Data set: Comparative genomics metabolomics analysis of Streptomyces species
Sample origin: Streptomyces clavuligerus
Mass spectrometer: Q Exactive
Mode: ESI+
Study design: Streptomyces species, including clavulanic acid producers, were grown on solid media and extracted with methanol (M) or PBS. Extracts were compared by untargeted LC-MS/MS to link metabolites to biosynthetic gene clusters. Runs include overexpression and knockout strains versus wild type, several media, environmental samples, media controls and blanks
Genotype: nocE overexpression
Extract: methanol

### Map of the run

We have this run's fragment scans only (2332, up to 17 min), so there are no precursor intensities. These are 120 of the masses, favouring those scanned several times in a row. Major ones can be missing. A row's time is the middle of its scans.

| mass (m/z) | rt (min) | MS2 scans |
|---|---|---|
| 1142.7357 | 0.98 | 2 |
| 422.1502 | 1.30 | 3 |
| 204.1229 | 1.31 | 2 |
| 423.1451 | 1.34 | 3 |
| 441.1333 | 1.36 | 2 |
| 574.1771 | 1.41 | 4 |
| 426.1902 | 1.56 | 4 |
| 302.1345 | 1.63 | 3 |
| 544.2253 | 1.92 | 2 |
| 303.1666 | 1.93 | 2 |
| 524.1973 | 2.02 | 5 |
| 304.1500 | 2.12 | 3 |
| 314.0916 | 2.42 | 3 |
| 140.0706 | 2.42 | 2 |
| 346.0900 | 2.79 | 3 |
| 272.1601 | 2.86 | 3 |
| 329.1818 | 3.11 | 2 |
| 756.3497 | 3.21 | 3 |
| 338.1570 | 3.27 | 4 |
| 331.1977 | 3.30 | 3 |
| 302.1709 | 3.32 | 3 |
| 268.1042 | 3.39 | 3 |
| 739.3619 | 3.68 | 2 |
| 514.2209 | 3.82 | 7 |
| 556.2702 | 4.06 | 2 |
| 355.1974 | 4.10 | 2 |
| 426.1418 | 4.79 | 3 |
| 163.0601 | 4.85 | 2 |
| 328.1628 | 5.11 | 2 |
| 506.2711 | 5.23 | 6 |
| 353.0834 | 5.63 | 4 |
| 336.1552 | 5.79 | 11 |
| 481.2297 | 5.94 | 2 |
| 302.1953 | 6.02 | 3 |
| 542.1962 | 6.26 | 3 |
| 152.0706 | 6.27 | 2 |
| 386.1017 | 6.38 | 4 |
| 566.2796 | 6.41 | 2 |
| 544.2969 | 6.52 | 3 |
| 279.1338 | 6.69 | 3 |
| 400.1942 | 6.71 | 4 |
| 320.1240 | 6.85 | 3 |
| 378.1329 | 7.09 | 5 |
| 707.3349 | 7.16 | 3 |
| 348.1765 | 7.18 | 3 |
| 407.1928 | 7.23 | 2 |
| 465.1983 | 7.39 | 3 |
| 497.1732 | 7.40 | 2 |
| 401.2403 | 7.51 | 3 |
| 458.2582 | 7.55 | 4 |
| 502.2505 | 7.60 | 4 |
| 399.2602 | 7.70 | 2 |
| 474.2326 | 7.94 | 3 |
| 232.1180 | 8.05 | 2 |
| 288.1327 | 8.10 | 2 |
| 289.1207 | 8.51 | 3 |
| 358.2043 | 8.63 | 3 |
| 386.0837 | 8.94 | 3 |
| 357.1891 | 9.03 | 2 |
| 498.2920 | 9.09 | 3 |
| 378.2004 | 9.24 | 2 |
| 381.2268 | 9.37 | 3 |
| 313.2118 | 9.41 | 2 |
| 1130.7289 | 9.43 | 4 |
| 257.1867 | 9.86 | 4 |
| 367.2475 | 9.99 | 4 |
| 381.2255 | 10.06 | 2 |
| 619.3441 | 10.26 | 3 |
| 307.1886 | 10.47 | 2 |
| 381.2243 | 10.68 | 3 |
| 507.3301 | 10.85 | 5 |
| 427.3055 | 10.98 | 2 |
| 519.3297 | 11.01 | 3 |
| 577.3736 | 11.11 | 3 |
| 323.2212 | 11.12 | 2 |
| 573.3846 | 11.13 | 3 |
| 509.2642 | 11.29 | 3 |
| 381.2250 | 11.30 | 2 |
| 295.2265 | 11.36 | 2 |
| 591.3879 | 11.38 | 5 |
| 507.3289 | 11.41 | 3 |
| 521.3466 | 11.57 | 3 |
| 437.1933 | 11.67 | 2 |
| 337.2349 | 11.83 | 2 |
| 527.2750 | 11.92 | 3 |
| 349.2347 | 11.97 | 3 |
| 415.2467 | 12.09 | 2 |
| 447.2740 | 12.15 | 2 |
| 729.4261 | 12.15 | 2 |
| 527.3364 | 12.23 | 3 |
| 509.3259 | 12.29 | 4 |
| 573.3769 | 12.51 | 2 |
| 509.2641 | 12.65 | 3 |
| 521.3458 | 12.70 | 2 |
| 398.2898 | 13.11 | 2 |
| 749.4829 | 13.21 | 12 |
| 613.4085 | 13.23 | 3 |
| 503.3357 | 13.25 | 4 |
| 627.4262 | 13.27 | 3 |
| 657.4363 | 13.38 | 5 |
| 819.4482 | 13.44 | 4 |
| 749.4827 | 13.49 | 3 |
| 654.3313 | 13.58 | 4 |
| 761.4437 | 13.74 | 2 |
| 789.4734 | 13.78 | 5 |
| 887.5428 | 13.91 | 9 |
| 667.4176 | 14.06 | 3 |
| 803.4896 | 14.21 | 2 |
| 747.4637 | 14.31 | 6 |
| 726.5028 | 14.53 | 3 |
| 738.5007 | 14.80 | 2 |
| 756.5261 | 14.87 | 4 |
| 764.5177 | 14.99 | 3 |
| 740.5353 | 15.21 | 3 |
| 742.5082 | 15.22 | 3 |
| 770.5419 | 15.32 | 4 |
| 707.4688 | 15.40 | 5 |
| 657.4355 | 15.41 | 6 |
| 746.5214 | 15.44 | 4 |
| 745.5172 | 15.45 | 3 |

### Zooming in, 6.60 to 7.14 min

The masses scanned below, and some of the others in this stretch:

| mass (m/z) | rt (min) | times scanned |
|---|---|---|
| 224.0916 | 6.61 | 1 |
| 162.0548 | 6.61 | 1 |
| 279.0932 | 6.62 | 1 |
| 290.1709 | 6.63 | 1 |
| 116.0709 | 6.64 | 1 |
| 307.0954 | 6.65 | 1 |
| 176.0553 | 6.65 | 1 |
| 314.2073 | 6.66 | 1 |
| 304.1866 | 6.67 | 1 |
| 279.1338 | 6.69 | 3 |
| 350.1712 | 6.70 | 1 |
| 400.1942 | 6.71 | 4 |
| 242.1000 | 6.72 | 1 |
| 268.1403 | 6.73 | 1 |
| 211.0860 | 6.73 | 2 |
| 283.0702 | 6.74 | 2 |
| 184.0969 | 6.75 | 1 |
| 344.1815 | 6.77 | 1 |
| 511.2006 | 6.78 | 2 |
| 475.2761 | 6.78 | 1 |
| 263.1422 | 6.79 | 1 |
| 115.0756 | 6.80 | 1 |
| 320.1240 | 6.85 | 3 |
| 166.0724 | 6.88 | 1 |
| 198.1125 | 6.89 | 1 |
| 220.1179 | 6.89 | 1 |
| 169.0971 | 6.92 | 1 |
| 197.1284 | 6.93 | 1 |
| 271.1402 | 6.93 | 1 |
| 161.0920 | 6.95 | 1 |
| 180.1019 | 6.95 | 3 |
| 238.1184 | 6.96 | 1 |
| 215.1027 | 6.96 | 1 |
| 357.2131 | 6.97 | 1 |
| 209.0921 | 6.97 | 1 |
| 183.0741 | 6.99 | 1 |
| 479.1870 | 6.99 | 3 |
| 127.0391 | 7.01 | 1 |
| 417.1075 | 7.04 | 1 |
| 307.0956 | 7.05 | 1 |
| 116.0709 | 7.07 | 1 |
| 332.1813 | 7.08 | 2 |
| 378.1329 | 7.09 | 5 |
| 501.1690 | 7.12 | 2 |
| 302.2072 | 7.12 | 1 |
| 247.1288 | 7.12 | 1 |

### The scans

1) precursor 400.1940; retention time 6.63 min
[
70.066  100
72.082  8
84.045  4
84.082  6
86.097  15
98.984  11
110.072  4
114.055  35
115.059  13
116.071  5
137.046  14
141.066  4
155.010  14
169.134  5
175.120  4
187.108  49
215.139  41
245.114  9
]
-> Low-mass fragments fit 137.046 C5H5N4O+, 116.071 C5H10NO2+, 114.055 C5H8NO2+, 86.097 C5H12N+.

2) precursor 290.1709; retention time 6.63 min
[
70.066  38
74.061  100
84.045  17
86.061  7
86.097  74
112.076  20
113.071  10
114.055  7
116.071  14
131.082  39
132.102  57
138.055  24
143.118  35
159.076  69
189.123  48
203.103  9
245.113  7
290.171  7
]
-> C12H24N3O5+; most likely C12H23N3O5 as [M+H]+. No structure assigned. Class: Carboxylic acids and derivatives.
Candidates for C12H23N3O5 [M+H]+, with the chance of each: Thr-Gly-Leu, CC(C)CC(NC(=O)CNC(=O)C(N)C(C)O)C(=O)O 0.29 | Thr-Gly-Ile, CCC(C)C(NC(=O)CNC(=O)C(N)C(C)O)C(=O)O 0.13 | none of these 0.58
Annotated peaks: 70.066: C4H8N+ | 74.061: C3H8NO+ | 84.045: C4H6NO+ | 86.061: C4H8NO+ | 86.097: C5H12N+ | 112.076: C6H10NO+ | 113.071: C5H9N2O+ | 114.055: C5H8NO2+ | 116.071: C5H10NO2+ | 131.082: C5H11N2O2+ | 132.102: C6H14NO2+ | 138.055: C7H8NO2+ | 143.118: C7H15N2O+ | 159.076: C6H11N2O3+ | 189.123: C8H17N2O3+ | 203.103: C8H15N2O4+ (loss of C4H9NO) | 245.113: C10H17N2O5+ (loss of C2H7N) | 290.171: C12H24N3O5+ (precursor)

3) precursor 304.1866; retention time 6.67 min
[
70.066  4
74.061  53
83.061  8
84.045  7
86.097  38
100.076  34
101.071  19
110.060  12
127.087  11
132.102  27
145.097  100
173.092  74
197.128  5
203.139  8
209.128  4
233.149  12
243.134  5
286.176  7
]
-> C13H26N3O5+; most likely C13H25N3O5 as [M+H]+. No structure assigned.
Candidates for C13H25N3O5 [M+H]+, with the chance of each: Ala-Thr-Leu, CC(C)CC(NC(=O)C(NC(=O)C(C)N)C(C)O)C(=O)O 0.11 | Thr-Ala-Leu, CC(C)CC(NC(=O)C(C)NC(=O)C(N)C(C)O)C(=O)O 0.06 | Ala-Thr-Ile, CCC(C)C(NC(=O)C(NC(=O)C(C)N)C(C)O)C(=O)O 0.04 | none of these 0.79
Annotated peaks: 74.061: C3H8NO+ | 83.061: C4H7N2+ | 84.045: C4H6NO+ | 86.097: C5H12N+ | 100.076: C5H10NO+ | 101.071: C4H9N2O+ | 110.060: C6H8NO+ | 127.087: C6H11N2O+ | 132.102: C6H14NO2+ | 145.097: C6H13N2O2+ | 173.092: C7H13N2O3+ | 197.128: C10H17N2O2+ | 203.139: C9H19N2O3+ | 209.128: C11H17N2O2+ | 233.149: C10H21N2O4+ (loss of C3H5NO) | 243.134: C11H19N2O4+ (loss of C2H7NO) | 286.176: C13H24N3O4+ (loss of H2O)

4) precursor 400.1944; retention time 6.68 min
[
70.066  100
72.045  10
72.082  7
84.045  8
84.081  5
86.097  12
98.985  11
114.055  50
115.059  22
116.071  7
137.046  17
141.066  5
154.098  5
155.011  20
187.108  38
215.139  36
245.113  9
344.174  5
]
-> Low-mass fragments fit 141.066 C6H9N2O2+, 137.046 C5H5N4O+, 116.071 C5H10NO2+, 114.055 C5H8NO2+, 86.097 C5H12N+, 84.081 C5H10N+, 84.045 C4H6NO+.

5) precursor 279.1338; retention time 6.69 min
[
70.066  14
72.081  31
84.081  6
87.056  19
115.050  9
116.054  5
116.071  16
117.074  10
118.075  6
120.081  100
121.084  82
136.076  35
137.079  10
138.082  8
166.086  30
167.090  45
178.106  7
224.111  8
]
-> [M+H]+ of C14H18N2O4; a weak lead is tyrosyl-proline, NC(Cc1ccc(O)cc1)C(=O)N1CCCC1C(=O)O or something close to it. A better scan would help confirm this.
Annotated peaks: 70.066: C4H8N+ | 72.081: C4H10N+ | 84.081: C5H10N+ | 87.056: C3H7N2O+ | 115.050: C4H7N2O2+ | 116.071: C5H10NO2+ | 120.081: C8H10N+ | 136.076: C8H10NO+ | 166.086: C9H12NO2+

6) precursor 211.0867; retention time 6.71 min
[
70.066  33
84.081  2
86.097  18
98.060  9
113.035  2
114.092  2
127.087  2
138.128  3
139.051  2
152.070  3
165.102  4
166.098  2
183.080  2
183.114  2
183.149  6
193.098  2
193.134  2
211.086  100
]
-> Best ion formula, uncertain: C13H11N2O+. The call may need more than this one scan.

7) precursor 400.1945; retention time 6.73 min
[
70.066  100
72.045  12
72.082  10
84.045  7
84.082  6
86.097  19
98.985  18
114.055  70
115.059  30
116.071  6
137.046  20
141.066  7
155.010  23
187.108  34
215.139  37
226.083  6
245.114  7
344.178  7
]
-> Low-mass fragments fit 141.066 C6H9N2O2+, 137.046 C5H5N4O+, 116.071 C5H10NO2+, 114.055 C5H8NO2+.

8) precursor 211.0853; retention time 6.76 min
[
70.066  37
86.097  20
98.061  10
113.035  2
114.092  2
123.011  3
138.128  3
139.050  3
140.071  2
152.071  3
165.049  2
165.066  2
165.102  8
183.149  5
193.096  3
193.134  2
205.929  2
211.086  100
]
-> Precursor loses C2H8NO4P to 70.066. Low-mass fragments fit 152.071 C8H10NO2+, 114.092 C6H12NO+, 86.097 C5H12N+.

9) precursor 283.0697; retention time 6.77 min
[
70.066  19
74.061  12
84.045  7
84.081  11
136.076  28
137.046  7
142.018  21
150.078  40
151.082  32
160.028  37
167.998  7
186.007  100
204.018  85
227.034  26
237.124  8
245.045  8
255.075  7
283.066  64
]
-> Low-mass fragments fit 150.078 C6H8N5+, 137.046 C5H5N4O+, 136.076 C8H10NO+.

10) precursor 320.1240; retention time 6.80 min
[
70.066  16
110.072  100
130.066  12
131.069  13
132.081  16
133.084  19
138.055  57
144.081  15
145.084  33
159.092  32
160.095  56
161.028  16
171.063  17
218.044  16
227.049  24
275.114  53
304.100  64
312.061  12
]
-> [M+H]+ of C15H17N3O5; a weak lead is Tryptophyl-Aspartate, NC(Cc1c[nH]c2ccccc12)C(=O)NC(CC(=O)O)C(=O)O or something close to it. Class: Carboxylic acids and derivatives.
Annotated peaks: 70.066: C4H8N+ | 110.072: C5H8N3+ | 130.066: C9H8N+ | 132.081: C9H10N+ | 138.055: C7H8NO2+ | 144.081: C10H10N+ | 159.092: C10H11N2+ | 171.063: C6H9N3O3+•

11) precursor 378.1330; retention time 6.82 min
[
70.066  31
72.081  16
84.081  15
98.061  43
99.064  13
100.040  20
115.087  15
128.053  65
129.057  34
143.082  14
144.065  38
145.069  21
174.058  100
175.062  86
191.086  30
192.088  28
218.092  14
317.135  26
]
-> Best ion formula, uncertain: C14H24N3O7S+.
Annotated peaks: 70.066: C4H8N+ | 72.081: C4H10N+ | 84.081: C5H10N+ | 98.061: C5H8NO+ | 100.040: C4H6NO2+ | 115.087: C5H11N2O+ | 128.053: C6H10NS+ | 129.057: C9H7N+• | 143.082: C6H11N2O2+ | 144.065: C6H10NO3+ | 145.069: C7H13OS+ | 174.058: C7H12NO2S+ | 191.086: C7H15N2O2S+ | 218.092: C11H12N3O2+ | 317.135: C13H21N2O7+ (loss of CH3NS)

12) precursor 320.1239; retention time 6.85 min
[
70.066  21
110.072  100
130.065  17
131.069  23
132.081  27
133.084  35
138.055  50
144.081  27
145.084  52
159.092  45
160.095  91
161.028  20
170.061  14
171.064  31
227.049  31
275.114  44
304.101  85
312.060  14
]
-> [M+H]+ of C15H17N3O5; a weak lead is Tryptophyl-Aspartate, NC(Cc1c[nH]c2ccccc12)C(=O)NC(CC(=O)O)C(=O)O or something close to it.
Annotated peaks: 70.066: C4H8N+ | 110.072: C5H8N3+ | 130.065: C9H8N+ | 132.081: C9H10N+ | 138.055: C7H8NO2+ | 144.081: C10H10N+ | 159.092: C10H11N2+ | 170.061: C11H8NO+ | 171.064: C6H9N3O3+•

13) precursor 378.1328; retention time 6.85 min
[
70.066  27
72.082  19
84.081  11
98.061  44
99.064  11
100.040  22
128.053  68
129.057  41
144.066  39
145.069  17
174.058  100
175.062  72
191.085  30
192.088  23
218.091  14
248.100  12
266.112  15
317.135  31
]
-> Best ion formula, uncertain: C14H24N3O7S+.
Annotated peaks: 70.066: C4H8N+ | 72.082: C4H10N+ | 84.081: C5H10N+ | 98.061: C5H8NO+ | 100.040: C4H6NO2+ | 128.053: C6H10NS+ | 129.057: C9H7N+• | 144.066: C6H10NO3+ | 174.058: C7H12NO2S+ | 191.085: C7H15N2O2S+ | 192.088: C7H14NO5+ | 317.135: C13H21N2O7+ (loss of CH3NS)

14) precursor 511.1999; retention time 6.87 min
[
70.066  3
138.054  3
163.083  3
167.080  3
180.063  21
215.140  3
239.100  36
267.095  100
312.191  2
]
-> Best ion formula, uncertain: C20H32N4NaO10+.
Annotated peaks: 180.063: C7H11NNaO3+ | 239.100: C9H16N2NaO4+ | 267.095: C10H16N2NaO5+

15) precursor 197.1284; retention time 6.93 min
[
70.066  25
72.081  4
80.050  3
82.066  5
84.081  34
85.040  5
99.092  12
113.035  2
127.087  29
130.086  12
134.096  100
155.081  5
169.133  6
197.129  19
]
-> Ion formula C10H17N2O2+; adduct and structure open. Class: Carboxylic acids and derivatives.
Annotated peaks: 70.066: C4H8N+ | 82.066: C5H8N+ | 84.081: C5H10N+ | 85.040: C3H5N2O+ | 99.092: C5H11N2+ (loss of C5H6O2) | 127.087: C6H11N2O+ (loss of C4H6O) | 130.086: C6H12NO2+ (loss of C4H5N) | 134.096: C9H12N+ (loss of CH5NO2) | 155.081: C7H11N2O2+ (loss of C3H6) | 169.133: C9H17N2O+ (loss of CO) | 197.129: C10H17N2O2+ (precursor)

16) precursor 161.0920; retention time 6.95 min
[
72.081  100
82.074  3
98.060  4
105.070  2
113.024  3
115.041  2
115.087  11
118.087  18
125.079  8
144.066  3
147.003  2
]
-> [M+H]+ of C6H12N2O3, probably N-carbamoyl-valine, CC(C)C(NC(N)=O)C(=O)O.
Candidates for C6H12N2O3 [M+H]+, with the chance of each: N-carbamoyl-valine, CC(C)C(NC(N)=O)C(=O)O 0.77 | none of these 0.23
Annotated peaks: 72.081: C4H10N+ valine immonium | 115.087: C5H11N2O+ (loss of CH2O2) | 118.087: C5H12NO2+ (loss of HNCO)

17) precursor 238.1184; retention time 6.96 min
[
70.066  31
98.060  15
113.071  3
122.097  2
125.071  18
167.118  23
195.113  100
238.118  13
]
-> Ion formula C11H16N3O3+; adduct and structure open.
Annotated peaks: 70.066: C4H8N+ | 98.060: C5H8NO+ | 125.071: C6H9N2O+ | 167.118: C9H15N2O+ (loss of C2HNO2) | 195.113: C10H15N2O2+ (loss of HNCO) | 238.118: C11H16N3O3+ (precursor)

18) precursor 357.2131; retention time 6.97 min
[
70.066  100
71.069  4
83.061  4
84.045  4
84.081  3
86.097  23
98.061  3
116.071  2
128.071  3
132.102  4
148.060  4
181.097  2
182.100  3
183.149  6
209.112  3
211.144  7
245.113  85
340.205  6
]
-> C16H29N4O5+; most likely C16H28N4O5 as [M+H]+. No structure assigned.
Annotated peaks: 70.066: C4H8N+ | 86.097: C5H12N+ | 183.149: C10H19N2O+ | 211.144: C11H19N2O2+ | 245.113: C10H17N2O5+

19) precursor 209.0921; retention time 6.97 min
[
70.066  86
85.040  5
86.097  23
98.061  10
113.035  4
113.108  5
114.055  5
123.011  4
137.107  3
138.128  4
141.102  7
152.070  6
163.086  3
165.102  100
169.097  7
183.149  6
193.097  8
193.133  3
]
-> Best ion formula, uncertain: C10H13N2O3+.
Annotated peaks: 70.066: C4H8N+ | 85.040: C3H5N2O+ | 98.061: C5H8NO+ | 114.055: C5H8NO2+ (loss of C5H5NO) | 152.070: C8H10NO2+ (loss of C2H3NO) | 165.102: C9H13N2O+ (loss of CO2)

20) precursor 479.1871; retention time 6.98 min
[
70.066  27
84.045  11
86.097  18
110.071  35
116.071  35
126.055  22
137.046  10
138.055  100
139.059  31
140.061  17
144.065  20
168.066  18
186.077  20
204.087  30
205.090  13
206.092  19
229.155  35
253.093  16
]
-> C19H31N2O12+; most likely C19H30N2O12 as [M+H]+. No structure assigned.
Annotated peaks: 70.066: C4H8N+ | 84.045: C4H6NO+ | 86.097: C5H12N+ | 116.071: C5H10NO2+ | 126.055: C6H8NO2+ | 138.055: C7H8NO2+ | 144.065: C6H10NO3+ | 168.066: C8H10NO3+ | 186.077: C8H12NO4+ | 204.087: C8H14NO5+ | 229.155: C11H21N2O3+ | 253.093: C9H17O8+

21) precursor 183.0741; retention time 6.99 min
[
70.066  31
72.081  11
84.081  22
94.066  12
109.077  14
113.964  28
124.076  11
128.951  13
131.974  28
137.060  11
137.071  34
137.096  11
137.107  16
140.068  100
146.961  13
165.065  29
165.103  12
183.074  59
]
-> Comes out with scan 16, and together they fit one molecule, C6H12N2O3, as [M+H]+ there and [M+Na]+ here. That would make the ion C6H12N2NaO3+.

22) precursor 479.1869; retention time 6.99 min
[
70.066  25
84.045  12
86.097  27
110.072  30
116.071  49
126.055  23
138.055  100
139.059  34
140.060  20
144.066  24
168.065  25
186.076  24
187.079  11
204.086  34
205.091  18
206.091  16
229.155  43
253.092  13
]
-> C19H31N2O12+; most likely C19H30N2O12 as [M+H]+. No structure assigned.
Annotated peaks: 70.066: C4H8N+ | 84.045: C4H6NO+ | 86.097: C5H12N+ | 116.071: C5H10NO2+ | 126.055: C6H8NO2+ | 138.055: C7H8NO2+ | 144.066: C6H10NO3+ | 168.065: C8H10NO3+ | 186.076: C8H12NO4+ | 204.086: C8H14NO5+ | 229.155: C11H21N2O3+ | 253.092: C9H17O8+

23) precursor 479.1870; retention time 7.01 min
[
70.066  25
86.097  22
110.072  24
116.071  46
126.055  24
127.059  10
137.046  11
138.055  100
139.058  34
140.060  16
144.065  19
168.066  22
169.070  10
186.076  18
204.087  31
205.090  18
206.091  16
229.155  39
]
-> C19H31N2O12+; most likely C19H30N2O12 as [M+H]+. No structure assigned.
Annotated peaks: 70.066: C4H8N+ | 86.097: C5H12N+ | 116.071: C5H10NO2+ | 126.055: C6H8NO2+ | 138.055: C7H8NO2+ | 144.065: C6H10NO3+ | 168.066: C8H10NO3+ | 186.076: C8H12NO4+ | 204.087: C8H14NO5+ | 229.155: C11H21N2O3+

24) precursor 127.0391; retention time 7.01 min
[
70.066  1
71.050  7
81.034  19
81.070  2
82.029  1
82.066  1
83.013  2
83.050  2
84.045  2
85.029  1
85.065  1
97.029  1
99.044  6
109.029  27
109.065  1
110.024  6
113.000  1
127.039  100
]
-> Ion formula C6H7O3+; adduct and structure open.
Annotated peaks: 71.050: C4H7O+ (loss of C2O2) | 81.034: C5H5O+ (loss of CH2O2) | 83.013: C4H3O2+ (loss of C2H4O) | 83.050: C5H7O+ (loss of CO2) | 85.029: C4H5O2+ (loss of C2H2O) | 97.029: C5H5O2+ (loss of CH2O) | 99.044: C5H7O2+ (loss of CO) | 109.029: C6H5O2+ (loss of H2O) | 127.039: C6H7O3+ (precursor)

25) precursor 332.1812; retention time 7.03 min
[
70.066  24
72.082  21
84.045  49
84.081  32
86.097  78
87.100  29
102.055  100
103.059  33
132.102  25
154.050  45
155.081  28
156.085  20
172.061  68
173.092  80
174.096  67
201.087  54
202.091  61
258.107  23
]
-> C14H26N3O6+; most likely C14H25N3O6 as [M+H]+. No structure assigned.
Annotated peaks: 70.066: C4H8N+ | 72.082: C4H10N+ | 84.045: C4H6NO+ | 84.081: C5H10N+ | 86.097: C5H12N+ | 102.055: C4H8NO2+ | 132.102: C6H14NO2+ | 154.050: C7H8NO3+ | 155.081: C7H11N2O2+ | 172.061: C7H10NO4+ | 173.092: C7H13N2O3+ | 201.087: C8H13N2O4+

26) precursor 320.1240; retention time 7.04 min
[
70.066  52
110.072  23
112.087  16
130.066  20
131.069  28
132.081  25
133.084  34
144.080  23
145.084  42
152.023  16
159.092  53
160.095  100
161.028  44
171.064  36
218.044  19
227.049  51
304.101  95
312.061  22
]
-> Ion formula C15H18N3O5+; adduct and structure open. Class: Carboxylic acids and derivatives.
Annotated peaks: 70.066: C4H8N+ | 110.072: C5H8N3+ | 112.087: C5H10N3+ | 130.066: C9H8N+ | 132.081: C9H10N+ | 144.080: C10H10N+ | 152.023: C6H4N2O3+• | 159.092: C10H11N2+ | 171.064: C6H9N3O3+• | 218.044: C11H8NO4+

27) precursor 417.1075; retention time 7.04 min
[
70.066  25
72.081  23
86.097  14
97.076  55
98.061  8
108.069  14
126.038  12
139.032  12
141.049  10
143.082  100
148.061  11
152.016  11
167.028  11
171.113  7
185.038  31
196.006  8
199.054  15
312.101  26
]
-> [M+H]+ of C15H20N4O8S; a weak lead is O-Carbamoyl-deacetylcephalosporin C, NC(=O)OCC1=C(C(=O)O)N2C(=O)C(NC(=O)CCCC(N)C(=O)O)C2SC1 or something close to it.
Candidates for C15H20N4O8S [M+H]+, with the chance of each: O-Carbamoyl-deacetylcephalosporin C, NC(=O)OCC1=C(C(=O)O)N2C(=O)C(NC(=O)CCCC(N)C(=O)O)C2SC1 0.43 | none of these 0.57
Annotated peaks: 70.066: C4H8N+ | 72.081: C4H10N+ | 86.097: C5H12N+ | 97.076: C5H9N2+ | 98.061: C5H8NO+ | 108.069: C6H8N2+• | 126.038: C6H8NS+ | 139.032: C6H7N2S+ | 141.049: C6H9N2S+ | 143.082: C6H11N2O2+ | 148.061: C5H10NO4+ | 152.016: C7H6NOS+ | 167.028: C7H7N2OS+ | 171.113: C8H15N2O2+ | 196.006: C8H6NO3S+ | 199.054: C8H11N2O2S+ | 312.101: C13H18N3O4S+

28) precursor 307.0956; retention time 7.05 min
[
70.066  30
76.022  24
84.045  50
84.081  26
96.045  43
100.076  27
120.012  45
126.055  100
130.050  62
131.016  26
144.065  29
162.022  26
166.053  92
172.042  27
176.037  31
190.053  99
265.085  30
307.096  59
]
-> C11H19N2O6S+; most likely C11H18N2O6S as [M+H]+. No structure assigned.
Annotated peaks: 70.066: C4H8N+ | 76.022: C2H6NS+ | 84.045: C4H6NO+ | 84.081: C5H10N+ | 96.045: C5H6NO+ | 100.076: C5H10NO+ | 120.012: C3H6NO2S+ | 126.055: C6H8NO2+ | 130.050: C5H8NO3+ | 131.016: C5H7O2S+ | 144.065: C6H10NO3+ | 162.022: C5H8NO3S+ | 166.053: C5H12NO3S+ | 172.042: C7H10NO2S+ | 176.037: C6H10NO3S+ | 190.053: C7H12NO3S+ | 265.085: C9H17N2O5S+ (loss of C2H2O) | 307.096: C11H19N2O6S+ (precursor)

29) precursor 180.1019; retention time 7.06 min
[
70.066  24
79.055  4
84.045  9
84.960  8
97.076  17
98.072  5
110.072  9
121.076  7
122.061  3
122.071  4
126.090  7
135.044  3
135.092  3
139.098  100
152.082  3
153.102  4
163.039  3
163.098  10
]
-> Best ion formula, uncertain: C10H14NO2+.

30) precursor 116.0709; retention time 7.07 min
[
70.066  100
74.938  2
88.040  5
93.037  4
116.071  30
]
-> Ion formula C5H10NO2+; adduct and structure open. Class: Carboxylic acids and derivatives. Possibly formed in the source.
Annotated peaks: 70.066: C4H8N+ (loss of CH2O2) | 88.040: C3H6NO2+ (loss of C2H4) | 116.071: C5H10NO2+ (precursor)

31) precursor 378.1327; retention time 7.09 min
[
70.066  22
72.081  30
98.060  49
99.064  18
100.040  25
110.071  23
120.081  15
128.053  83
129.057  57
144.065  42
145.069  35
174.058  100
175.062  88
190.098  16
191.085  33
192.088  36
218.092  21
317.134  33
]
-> Best ion formula, uncertain: C14H24N3O7S+.
Annotated peaks: 70.066: C4H8N+ | 72.081: C4H10N+ | 98.060: C5H8NO+ | 100.040: C4H6NO2+ | 110.071: C5H8N3+ | 120.081: C8H10N+ | 128.053: C6H10NS+ | 129.057: C9H7N+• | 144.065: C6H10NO3+ | 145.069: C7H13OS+ | 174.058: C7H12NO2S+ | 190.098: C10H12N3O+ | 191.085: C7H15N2O2S+ | 317.134: C13H21N2O7+ (loss of CH3NS)

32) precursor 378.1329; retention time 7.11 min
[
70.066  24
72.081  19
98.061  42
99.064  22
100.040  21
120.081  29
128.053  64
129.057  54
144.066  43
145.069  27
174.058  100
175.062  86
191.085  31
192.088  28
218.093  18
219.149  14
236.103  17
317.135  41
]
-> Best ion formula, uncertain: C14H24N3O7S+.
Annotated peaks: 70.066: C4H8N+ | 72.081: C4H10N+ | 98.061: C5H8NO+ | 100.040: C4H6NO2+ | 120.081: C8H10N+ | 128.053: C6H10NS+ | 129.057: C9H7N+• | 144.066: C6H10NO3+ | 145.069: C7H13OS+ | 174.058: C7H12NO2S+ | 191.085: C7H15N2O2S+ | 218.093: C11H12N3O2+ | 219.149: C13H19N2O+ | 236.103: C11H14N3O3+ | 317.135: C13H21N2O7+ (loss of CH3NS)

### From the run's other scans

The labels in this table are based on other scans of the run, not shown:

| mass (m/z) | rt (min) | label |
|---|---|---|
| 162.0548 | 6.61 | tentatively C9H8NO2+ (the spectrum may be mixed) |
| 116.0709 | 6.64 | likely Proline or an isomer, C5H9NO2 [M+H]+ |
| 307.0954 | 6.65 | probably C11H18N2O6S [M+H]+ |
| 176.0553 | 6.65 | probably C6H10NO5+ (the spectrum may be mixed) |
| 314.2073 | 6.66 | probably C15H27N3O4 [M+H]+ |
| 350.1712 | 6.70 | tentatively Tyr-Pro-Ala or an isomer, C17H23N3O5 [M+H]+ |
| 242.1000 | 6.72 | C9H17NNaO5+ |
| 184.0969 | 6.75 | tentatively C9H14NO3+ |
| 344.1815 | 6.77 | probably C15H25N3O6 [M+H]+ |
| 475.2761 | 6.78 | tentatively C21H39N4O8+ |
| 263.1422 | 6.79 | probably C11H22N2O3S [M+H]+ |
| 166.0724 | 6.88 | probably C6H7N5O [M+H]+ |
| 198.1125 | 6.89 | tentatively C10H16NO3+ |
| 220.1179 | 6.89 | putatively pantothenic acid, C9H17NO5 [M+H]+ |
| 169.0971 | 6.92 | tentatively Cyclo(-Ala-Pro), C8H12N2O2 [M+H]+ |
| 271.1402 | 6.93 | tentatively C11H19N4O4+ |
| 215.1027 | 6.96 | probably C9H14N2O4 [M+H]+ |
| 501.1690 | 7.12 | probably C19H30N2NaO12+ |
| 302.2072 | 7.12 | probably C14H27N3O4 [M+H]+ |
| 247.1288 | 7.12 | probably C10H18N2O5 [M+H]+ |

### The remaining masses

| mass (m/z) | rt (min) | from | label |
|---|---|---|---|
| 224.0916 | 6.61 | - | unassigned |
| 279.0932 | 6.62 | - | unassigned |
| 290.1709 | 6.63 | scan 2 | probably C12H23N3O5 [M+H]+ |
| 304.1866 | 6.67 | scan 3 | probably C13H25N3O5 [M+H]+ |
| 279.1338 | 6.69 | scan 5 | tentatively tyrosyl-proline or an isomer, C14H18N2O4 [M+H]+ |
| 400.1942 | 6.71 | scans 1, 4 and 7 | unassigned |
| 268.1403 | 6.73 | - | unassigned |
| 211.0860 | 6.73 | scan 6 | tentatively C13H11N2O+ |
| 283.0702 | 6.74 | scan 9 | unassigned |
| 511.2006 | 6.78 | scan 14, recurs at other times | tentatively C20H32N4NaO10+ (perhaps background, or a peak's tail) |
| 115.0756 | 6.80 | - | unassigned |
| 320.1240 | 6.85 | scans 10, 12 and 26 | tentatively Tryptophyl-Aspartate or an isomer, C15H17N3O5 [M+H]+ |
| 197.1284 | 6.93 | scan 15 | C10H17N2O2+ |
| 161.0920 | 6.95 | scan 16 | likely N-carbamoyl-valine, C6H12N2O3 [M+H]+ |
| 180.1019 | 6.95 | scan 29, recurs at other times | tentatively C10H14NO2+ (perhaps background, or a peak's tail) |
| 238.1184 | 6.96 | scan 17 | C11H16N3O3+ |
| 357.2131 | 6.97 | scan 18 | probably C16H28N4O5 [M+H]+ |
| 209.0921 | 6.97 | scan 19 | tentatively C10H13N2O3+ |
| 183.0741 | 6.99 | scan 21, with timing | probably [M+Na]+ of the molecule that gives 161.0920 (likely N-carbamoyl-valine) |
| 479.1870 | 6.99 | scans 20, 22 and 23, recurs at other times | probably C19H30N2O12 [M+H]+ (perhaps background, or a peak's tail) |
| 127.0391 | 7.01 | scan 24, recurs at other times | C6H7O3+ (perhaps background, or a peak's tail) |
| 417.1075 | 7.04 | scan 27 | tentatively O-Carbamoyl-deacetylcephalosporin C or an isomer, C15H20N4O8S [M+H]+ |
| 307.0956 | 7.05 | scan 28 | probably C11H18N2O6S [M+H]+ |
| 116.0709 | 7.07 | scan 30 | C5H10NO2+ |
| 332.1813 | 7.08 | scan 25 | probably C14H25N3O6 [M+H]+ |
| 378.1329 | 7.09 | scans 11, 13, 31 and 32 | tentatively C14H24N3O7S+ |

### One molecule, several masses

- At 6.95 min, 2 masses probably come from one molecule, likely N-carbamoyl-valine (C6H12N2O3): 161.0920 [M+H]+ and 183.0741 [M+Na]+.